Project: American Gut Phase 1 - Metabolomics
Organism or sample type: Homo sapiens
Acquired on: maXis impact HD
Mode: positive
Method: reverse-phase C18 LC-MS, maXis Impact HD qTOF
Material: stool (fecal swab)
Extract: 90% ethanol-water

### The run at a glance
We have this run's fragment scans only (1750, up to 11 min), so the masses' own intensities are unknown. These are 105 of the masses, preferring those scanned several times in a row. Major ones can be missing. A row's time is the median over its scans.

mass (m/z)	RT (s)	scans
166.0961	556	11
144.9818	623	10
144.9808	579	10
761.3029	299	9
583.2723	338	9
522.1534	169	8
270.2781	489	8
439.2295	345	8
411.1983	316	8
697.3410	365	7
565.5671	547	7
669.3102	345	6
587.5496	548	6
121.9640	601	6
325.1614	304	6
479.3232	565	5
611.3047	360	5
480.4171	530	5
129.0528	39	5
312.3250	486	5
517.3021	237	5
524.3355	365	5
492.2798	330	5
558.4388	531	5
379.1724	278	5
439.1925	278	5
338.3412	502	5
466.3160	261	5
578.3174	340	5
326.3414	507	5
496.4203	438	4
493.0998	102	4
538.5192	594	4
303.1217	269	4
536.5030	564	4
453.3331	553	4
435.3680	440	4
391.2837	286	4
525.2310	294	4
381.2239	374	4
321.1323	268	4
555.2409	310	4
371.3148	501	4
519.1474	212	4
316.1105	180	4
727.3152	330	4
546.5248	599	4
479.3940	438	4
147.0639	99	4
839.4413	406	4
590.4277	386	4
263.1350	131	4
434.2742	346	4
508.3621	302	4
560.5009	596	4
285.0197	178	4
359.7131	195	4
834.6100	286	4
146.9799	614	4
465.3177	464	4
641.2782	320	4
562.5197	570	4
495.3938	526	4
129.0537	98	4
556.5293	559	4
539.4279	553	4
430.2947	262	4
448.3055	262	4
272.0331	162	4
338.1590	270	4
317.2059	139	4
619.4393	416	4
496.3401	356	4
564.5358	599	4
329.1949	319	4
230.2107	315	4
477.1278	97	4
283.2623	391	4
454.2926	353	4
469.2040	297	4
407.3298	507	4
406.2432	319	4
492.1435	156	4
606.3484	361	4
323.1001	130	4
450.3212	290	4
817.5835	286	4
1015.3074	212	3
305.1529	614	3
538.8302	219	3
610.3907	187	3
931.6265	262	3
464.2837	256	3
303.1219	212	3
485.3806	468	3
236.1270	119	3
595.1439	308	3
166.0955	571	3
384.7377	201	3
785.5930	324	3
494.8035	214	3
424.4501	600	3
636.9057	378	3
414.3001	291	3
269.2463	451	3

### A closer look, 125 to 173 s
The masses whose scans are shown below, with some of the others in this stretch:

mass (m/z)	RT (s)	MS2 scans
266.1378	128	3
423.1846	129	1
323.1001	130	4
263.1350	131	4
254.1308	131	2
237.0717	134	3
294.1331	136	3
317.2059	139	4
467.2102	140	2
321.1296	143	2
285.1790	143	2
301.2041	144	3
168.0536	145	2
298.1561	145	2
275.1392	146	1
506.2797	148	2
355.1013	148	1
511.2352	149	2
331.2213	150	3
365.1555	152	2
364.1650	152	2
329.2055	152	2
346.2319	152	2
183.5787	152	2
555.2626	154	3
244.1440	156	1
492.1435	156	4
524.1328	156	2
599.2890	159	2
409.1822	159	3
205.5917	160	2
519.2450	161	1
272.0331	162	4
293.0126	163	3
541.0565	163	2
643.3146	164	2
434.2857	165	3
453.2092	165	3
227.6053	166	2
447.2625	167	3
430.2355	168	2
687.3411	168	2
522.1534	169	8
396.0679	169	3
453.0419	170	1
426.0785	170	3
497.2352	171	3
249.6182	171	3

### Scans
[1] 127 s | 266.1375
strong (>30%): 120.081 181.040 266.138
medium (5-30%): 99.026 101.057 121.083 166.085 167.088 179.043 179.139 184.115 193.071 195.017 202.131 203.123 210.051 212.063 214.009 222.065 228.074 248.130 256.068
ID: Best ion formula, uncertain: C14H20NO4+. A better scan would help confirm this.

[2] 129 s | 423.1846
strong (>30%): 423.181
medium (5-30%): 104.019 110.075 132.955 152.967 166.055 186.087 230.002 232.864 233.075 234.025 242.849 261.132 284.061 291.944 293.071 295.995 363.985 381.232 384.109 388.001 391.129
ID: Best ion formula, uncertain: C16H32NaO11+. A better scan would help confirm this.

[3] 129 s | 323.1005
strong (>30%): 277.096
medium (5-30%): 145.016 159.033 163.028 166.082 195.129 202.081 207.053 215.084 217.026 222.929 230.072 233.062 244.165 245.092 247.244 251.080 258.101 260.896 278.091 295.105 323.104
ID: Best ion formula, uncertain: C18H15N2O4+. A better scan would help confirm this. (p = 0.70).
Peaks: 323.104 precursor; 295.105 C17H15N2O3+; 277.096 C17H13N2O2+; 251.080 C15H11N2O2+; 215.084 C17H11+; 207.053 C13H7N2O+

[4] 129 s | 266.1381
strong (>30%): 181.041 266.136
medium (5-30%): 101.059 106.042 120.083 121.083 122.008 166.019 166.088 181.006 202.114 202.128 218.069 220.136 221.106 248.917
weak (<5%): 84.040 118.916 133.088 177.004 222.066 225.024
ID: Best ion formula, uncertain: C14H20NO4+. A better scan would help confirm this.

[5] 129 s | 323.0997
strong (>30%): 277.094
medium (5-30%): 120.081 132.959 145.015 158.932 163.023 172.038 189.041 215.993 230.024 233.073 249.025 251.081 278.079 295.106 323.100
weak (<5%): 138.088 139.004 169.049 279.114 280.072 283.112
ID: Best ion formula, uncertain: C18H15N2O4+. A better scan would help confirm this. (p = 0.64).
Peaks: 323.100 precursor; 295.106 C17H15N2O3+; 278.079 C17H12NO3+; 277.094 C17H13N2O2+; 251.081 C15H11N2O2+; 172.038 C10H6NO2+; 169.049 C8H9O4+; 120.081 C8H10N+

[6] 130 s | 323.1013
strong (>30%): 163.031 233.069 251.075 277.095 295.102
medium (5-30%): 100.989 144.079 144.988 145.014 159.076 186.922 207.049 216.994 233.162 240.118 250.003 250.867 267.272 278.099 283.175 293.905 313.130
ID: Best ion formula, uncertain: C18H15N2O4+. A better scan would help confirm this.

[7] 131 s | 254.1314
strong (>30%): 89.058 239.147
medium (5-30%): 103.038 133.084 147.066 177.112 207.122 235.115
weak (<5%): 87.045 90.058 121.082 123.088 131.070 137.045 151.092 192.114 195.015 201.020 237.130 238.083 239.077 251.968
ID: Small ions: 89.058 C4H9O2+. Commonly read as 89.058 (polyethylene glycol unit), though other structures fit. No confident formula. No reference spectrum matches.

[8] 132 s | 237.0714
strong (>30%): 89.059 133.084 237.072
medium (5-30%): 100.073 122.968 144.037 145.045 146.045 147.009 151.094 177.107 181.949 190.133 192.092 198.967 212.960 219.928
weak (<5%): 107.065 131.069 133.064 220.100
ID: Small ions: 89.059 C4H9O2+. Commonly read as 89.059 (polyethylene glycol unit), though other structures fit. Tentative formulas, best first: C7H13N2O7+, score 0.10. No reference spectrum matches.

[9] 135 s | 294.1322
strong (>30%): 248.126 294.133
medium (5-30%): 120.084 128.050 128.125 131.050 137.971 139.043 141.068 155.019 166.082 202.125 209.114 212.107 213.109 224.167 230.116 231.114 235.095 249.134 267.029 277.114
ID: Best ion formula, uncertain: C15H20NO5+. (p = 0.58).
Peaks: 294.133 precursor; 248.126 C14H18NO3+; 235.095 C13H15O4+; 230.116 C14H16NO2+; 212.107 C14H14NO+; 141.068 C11H9+; 131.050 C9H7O+

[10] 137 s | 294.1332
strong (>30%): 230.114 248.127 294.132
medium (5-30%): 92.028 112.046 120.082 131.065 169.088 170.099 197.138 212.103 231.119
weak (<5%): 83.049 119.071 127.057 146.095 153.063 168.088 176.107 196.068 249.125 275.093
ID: Composition C15H20NO5+; not identified further. (p = 0.90).
Peaks: 294.132 precursor; 248.127 C14H18NO3+; 176.107 C11H14NO+; 146.095 C10H12N+; 83.049 C5H7O+

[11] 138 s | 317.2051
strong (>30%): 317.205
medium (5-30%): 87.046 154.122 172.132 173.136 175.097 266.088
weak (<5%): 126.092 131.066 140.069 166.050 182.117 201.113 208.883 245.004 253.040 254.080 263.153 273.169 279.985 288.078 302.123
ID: Best ion formula, uncertain: C15H29N2O5+. A better scan would help confirm this.

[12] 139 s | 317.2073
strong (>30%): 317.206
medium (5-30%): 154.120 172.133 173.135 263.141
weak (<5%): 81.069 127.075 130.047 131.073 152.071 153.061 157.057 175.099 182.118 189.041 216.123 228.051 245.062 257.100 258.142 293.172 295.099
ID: C15H29N2O5+; most likely C15H28N2O5 as [M+H]+. No structure assigned. A better scan would help confirm this. (p = 0.73).
Peaks: 317.206 precursor; 172.133 C9H18NO2+; 127.075 C7H11O2+; 81.069 C6H9+
Ranked candidates for C15H28N2O5 [M+H]+: 9-[[(5S)-5-amino-5-carboxypentyl]amino]-9-oxononanoic acid, NC(CCCCNC(=O)CCCCCCCC(=O)O)C(=O)O 0.09; 9-[[(1S)-5-amino-1-carboxypentyl]amino]-9-oxononanoic acid, NCCCCC(NC(=O)CCCCCCCC(=O)O)C(=O)O (in silico) 0.04; other 0.87

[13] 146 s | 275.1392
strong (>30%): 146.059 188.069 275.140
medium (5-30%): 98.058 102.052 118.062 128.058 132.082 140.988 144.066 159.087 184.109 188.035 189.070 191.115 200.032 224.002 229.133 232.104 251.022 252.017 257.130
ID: C15H19N2O3+; most likely C15H18N2O3 as [M+H]+. No structure assigned. (p = 0.97).
Peaks: 275.140 precursor; 229.133 C14H17N2O+; 191.115 C11H15N2O+; 188.069 C11H10NO2+; 146.059 C9H8NO+; 98.058 C5H8NO+
Ranked candidates for C15H18N2O3 [M+H]+: 3-(1H-indol-3-yl)-2-(2-methylpropanamido)propanoic acid, CC(C)C(=O)NC(Cc1c[nH]c2ccccc12)C(=O)O 0.32; other 0.68

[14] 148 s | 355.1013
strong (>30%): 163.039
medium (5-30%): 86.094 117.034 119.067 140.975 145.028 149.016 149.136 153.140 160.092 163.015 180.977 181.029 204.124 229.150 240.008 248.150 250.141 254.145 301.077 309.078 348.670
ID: Composition C16H19O9+; not identified further. (p = 0.94).
Peaks: 163.039 C9H7O3+; 145.028 C9H5O2+; 117.034 C8H5O+

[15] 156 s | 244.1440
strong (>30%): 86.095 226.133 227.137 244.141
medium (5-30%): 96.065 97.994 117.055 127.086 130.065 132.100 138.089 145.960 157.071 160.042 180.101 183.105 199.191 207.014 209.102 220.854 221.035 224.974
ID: Precursor loses H2O to 226.133. Small ions: 130.065 C9H8N+, 86.095 C5H12N+. Commonly read as 130.065 (indole methylene), 86.095 (leucine or isoleucine immonium), though other structures fit. No confident formula. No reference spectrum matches.

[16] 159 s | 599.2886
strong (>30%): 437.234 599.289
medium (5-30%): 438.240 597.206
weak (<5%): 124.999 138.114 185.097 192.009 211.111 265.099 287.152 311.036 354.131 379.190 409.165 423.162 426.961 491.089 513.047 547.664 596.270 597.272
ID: C24H48NaO15+; most likely C24H48O15 as [M+Na]+. No structure assigned. (p = 0.91). Class: Organooxygen compounds. This ion alone may not settle the call.
Peaks: 599.289 precursor; 437.234 C18H38NaO10+; 409.165 C15H30NaO11+; 379.190 C15H32NaO9+; 211.111 C15H15O+

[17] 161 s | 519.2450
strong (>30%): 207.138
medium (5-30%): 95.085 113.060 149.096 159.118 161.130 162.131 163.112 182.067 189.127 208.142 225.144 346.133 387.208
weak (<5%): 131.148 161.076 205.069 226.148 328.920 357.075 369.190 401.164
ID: C24H39O12+; most likely C24H38O12 as [M+H]+. No structure assigned. (p = 0.81).
Peaks: 401.164 C15H29O12+; 207.138 C13H19O2+; 189.127 C13H17O+; 163.112 C11H15O+; 149.096 C10H13O+; 113.060 C6H9O2+; 95.085 C7H11+

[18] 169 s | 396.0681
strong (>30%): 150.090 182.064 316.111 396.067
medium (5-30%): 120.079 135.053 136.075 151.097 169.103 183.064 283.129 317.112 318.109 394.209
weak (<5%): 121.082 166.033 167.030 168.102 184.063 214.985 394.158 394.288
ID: C16H18N3O5S2+; most likely C16H17N3O5S2 as [M+H]+. No structure assigned. (p = 0.95).
Peaks: 396.067 precursor; 316.111 C16H18N3O2S+; 183.064 C9H11O4+; 182.064 C9H12NOS+; 168.102 C9H14NO2+; 167.030 C4H11N2OS2+; 150.090 C9H12NO+; 136.075 C8H10NO+; 135.053 C7H7N2O+; 120.079 C8H10N+
Ranked candidates for C16H17N3O5S2 [M+H]+: COc1c(C)cnc(CSc2nc3ccc(OS(=O)(=O)O)cc3[nH]2)c1C (in silico) 0.22; other 0.78

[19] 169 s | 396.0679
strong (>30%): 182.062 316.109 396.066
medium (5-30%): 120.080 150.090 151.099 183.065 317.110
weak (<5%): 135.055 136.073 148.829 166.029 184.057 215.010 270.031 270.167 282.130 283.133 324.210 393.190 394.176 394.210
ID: C16H18N3O5S2+; most likely C16H17N3O5S2 as [M+H]+. No structure assigned. (p = 0.93).
Peaks: 396.066 precursor; 316.109 C16H18N3O2S+; 182.062 C9H12NOS+; 150.090 C9H12NO+; 135.055 C7H7N2O+; 120.080 C8H10N+
Ranked candidates for C16H17N3O5S2 [M+H]+: COc1c(C)cnc(CSc2nc3ccc(OS(=O)(=O)O)cc3[nH]2)c1C (in silico) 0.22; other 0.78

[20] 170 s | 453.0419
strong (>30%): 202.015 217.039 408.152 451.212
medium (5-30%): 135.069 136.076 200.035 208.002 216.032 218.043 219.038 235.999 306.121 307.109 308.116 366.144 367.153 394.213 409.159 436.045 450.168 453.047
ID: [M+H]+ of C18H16N2O8S2; best candidate, uncertain: COc1cc(S(=O)(=O)O)c(C)cc1N=Nc1c(O)ccc2cc(S(=O)(=O)O)ccc12. (p = 0.50).
Peaks: 235.999 C10H6NO4S+; 219.038 C10H7N2O4+; 216.032 C8H10NO4S+; 202.015 C7H8NO4S+; 200.035 C8H10NO3S+; 136.076 C8H10NO+
Ranked candidates for C18H16N2O8S2 [M+H]+: COc1cc(S(=O)(=O)O)c(C)cc1N=Nc1c(O)ccc2cc(S(=O)(=O)O)ccc12 0.50; other 0.50

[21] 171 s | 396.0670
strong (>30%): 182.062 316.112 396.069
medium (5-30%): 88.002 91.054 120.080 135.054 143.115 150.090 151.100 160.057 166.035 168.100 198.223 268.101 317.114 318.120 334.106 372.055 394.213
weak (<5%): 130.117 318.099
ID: C16H18N3O5S2+; most likely C16H17N3O5S2 as [M+H]+. No structure assigned. (p = 0.90).
Peaks: 396.069 precursor; 316.112 C16H18N3O2S+; 182.062 C9H12NOS+; 168.100 C9H14NO2+; 166.035 C5H12NOS2+; 150.090 C9H12NO+; 135.054 C7H7N2O+; 120.080 C8H10N+; 91.054 C7H7+; 88.002 C2H2NO3+
Ranked candidates for C16H17N3O5S2 [M+H]+: COc1c(C)cnc(CSc2nc3ccc(OS(=O)(=O)O)cc3[nH]2)c1C (in silico) 0.22; other 0.78

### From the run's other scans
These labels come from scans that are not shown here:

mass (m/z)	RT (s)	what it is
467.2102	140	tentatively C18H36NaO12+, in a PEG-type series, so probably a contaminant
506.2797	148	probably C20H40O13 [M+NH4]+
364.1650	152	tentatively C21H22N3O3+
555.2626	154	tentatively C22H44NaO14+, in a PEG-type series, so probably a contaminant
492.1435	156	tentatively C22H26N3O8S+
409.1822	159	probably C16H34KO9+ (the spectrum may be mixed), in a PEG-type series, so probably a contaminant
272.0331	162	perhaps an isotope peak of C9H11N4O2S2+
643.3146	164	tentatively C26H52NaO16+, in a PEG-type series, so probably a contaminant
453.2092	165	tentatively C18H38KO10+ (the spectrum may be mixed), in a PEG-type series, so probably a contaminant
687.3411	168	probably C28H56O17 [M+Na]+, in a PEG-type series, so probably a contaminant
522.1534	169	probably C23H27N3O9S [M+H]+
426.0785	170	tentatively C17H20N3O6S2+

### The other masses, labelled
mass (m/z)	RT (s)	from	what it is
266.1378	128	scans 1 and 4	tentatively C14H20NO4+
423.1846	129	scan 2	tentatively C16H32NaO11+, in a PEG-type series, so probably a contaminant
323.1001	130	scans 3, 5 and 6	tentatively C18H15N2O4+
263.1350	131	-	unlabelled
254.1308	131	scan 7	unlabelled
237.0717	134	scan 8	unlabelled
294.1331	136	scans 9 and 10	tentatively C15H20NO5+
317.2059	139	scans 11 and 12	probably C15H28N2O5 [M+H]+
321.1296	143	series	probably an ethoxylated polymer, one of a series 44.026 Da apart in neutral mass
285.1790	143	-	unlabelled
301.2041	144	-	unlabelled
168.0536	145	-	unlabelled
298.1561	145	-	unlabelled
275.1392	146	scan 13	probably C15H18N2O3 [M+H]+
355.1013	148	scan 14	C16H19O9+
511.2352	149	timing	probably [M+Na]+ of the molecule that gives 506.2797 (C20H40O13)
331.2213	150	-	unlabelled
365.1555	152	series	probably an ethoxylated polymer, one of a series 44.026 Da apart in neutral mass
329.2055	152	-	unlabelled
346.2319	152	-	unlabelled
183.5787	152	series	probably an ethoxylated polymer, one of a series 44.026 Da apart in neutral mass
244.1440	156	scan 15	unlabelled
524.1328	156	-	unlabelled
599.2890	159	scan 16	probably C24H48O15 [M+Na]+, in a PEG-type series, so probably a contaminant
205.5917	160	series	probably an ethoxylated polymer, one of a series 44.026 Da apart in neutral mass
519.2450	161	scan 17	probably C24H38O12 [M+H]+
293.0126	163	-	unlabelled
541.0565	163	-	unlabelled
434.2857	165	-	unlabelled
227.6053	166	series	probably an ethoxylated polymer, one of a series 44.026 Da apart in neutral mass
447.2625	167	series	probably an ethoxylated polymer, one of a series 44.026 Da apart in neutral mass
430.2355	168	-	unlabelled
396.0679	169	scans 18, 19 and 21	probably C16H17N3O5S2 [M+H]+
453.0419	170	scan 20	tentatively COc1cc(S(=O)(=O)O)c(C)cc1N=Nc1c(O)ccc2cc(S(=O)(=O)O)ccc12, C18H16N2O8S2 [M+H]+
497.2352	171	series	probably an ethoxylated polymer, one of a series 44.026 Da apart in neutral mass
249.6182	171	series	probably an ethoxylated polymer, one of a series 44.026 Da apart in neutral mass

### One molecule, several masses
- At 148 s, 2 masses probably come from one molecule, C20H40O13: 506.2797 [M+NH4]+ and 511.2352 [M+Na]+.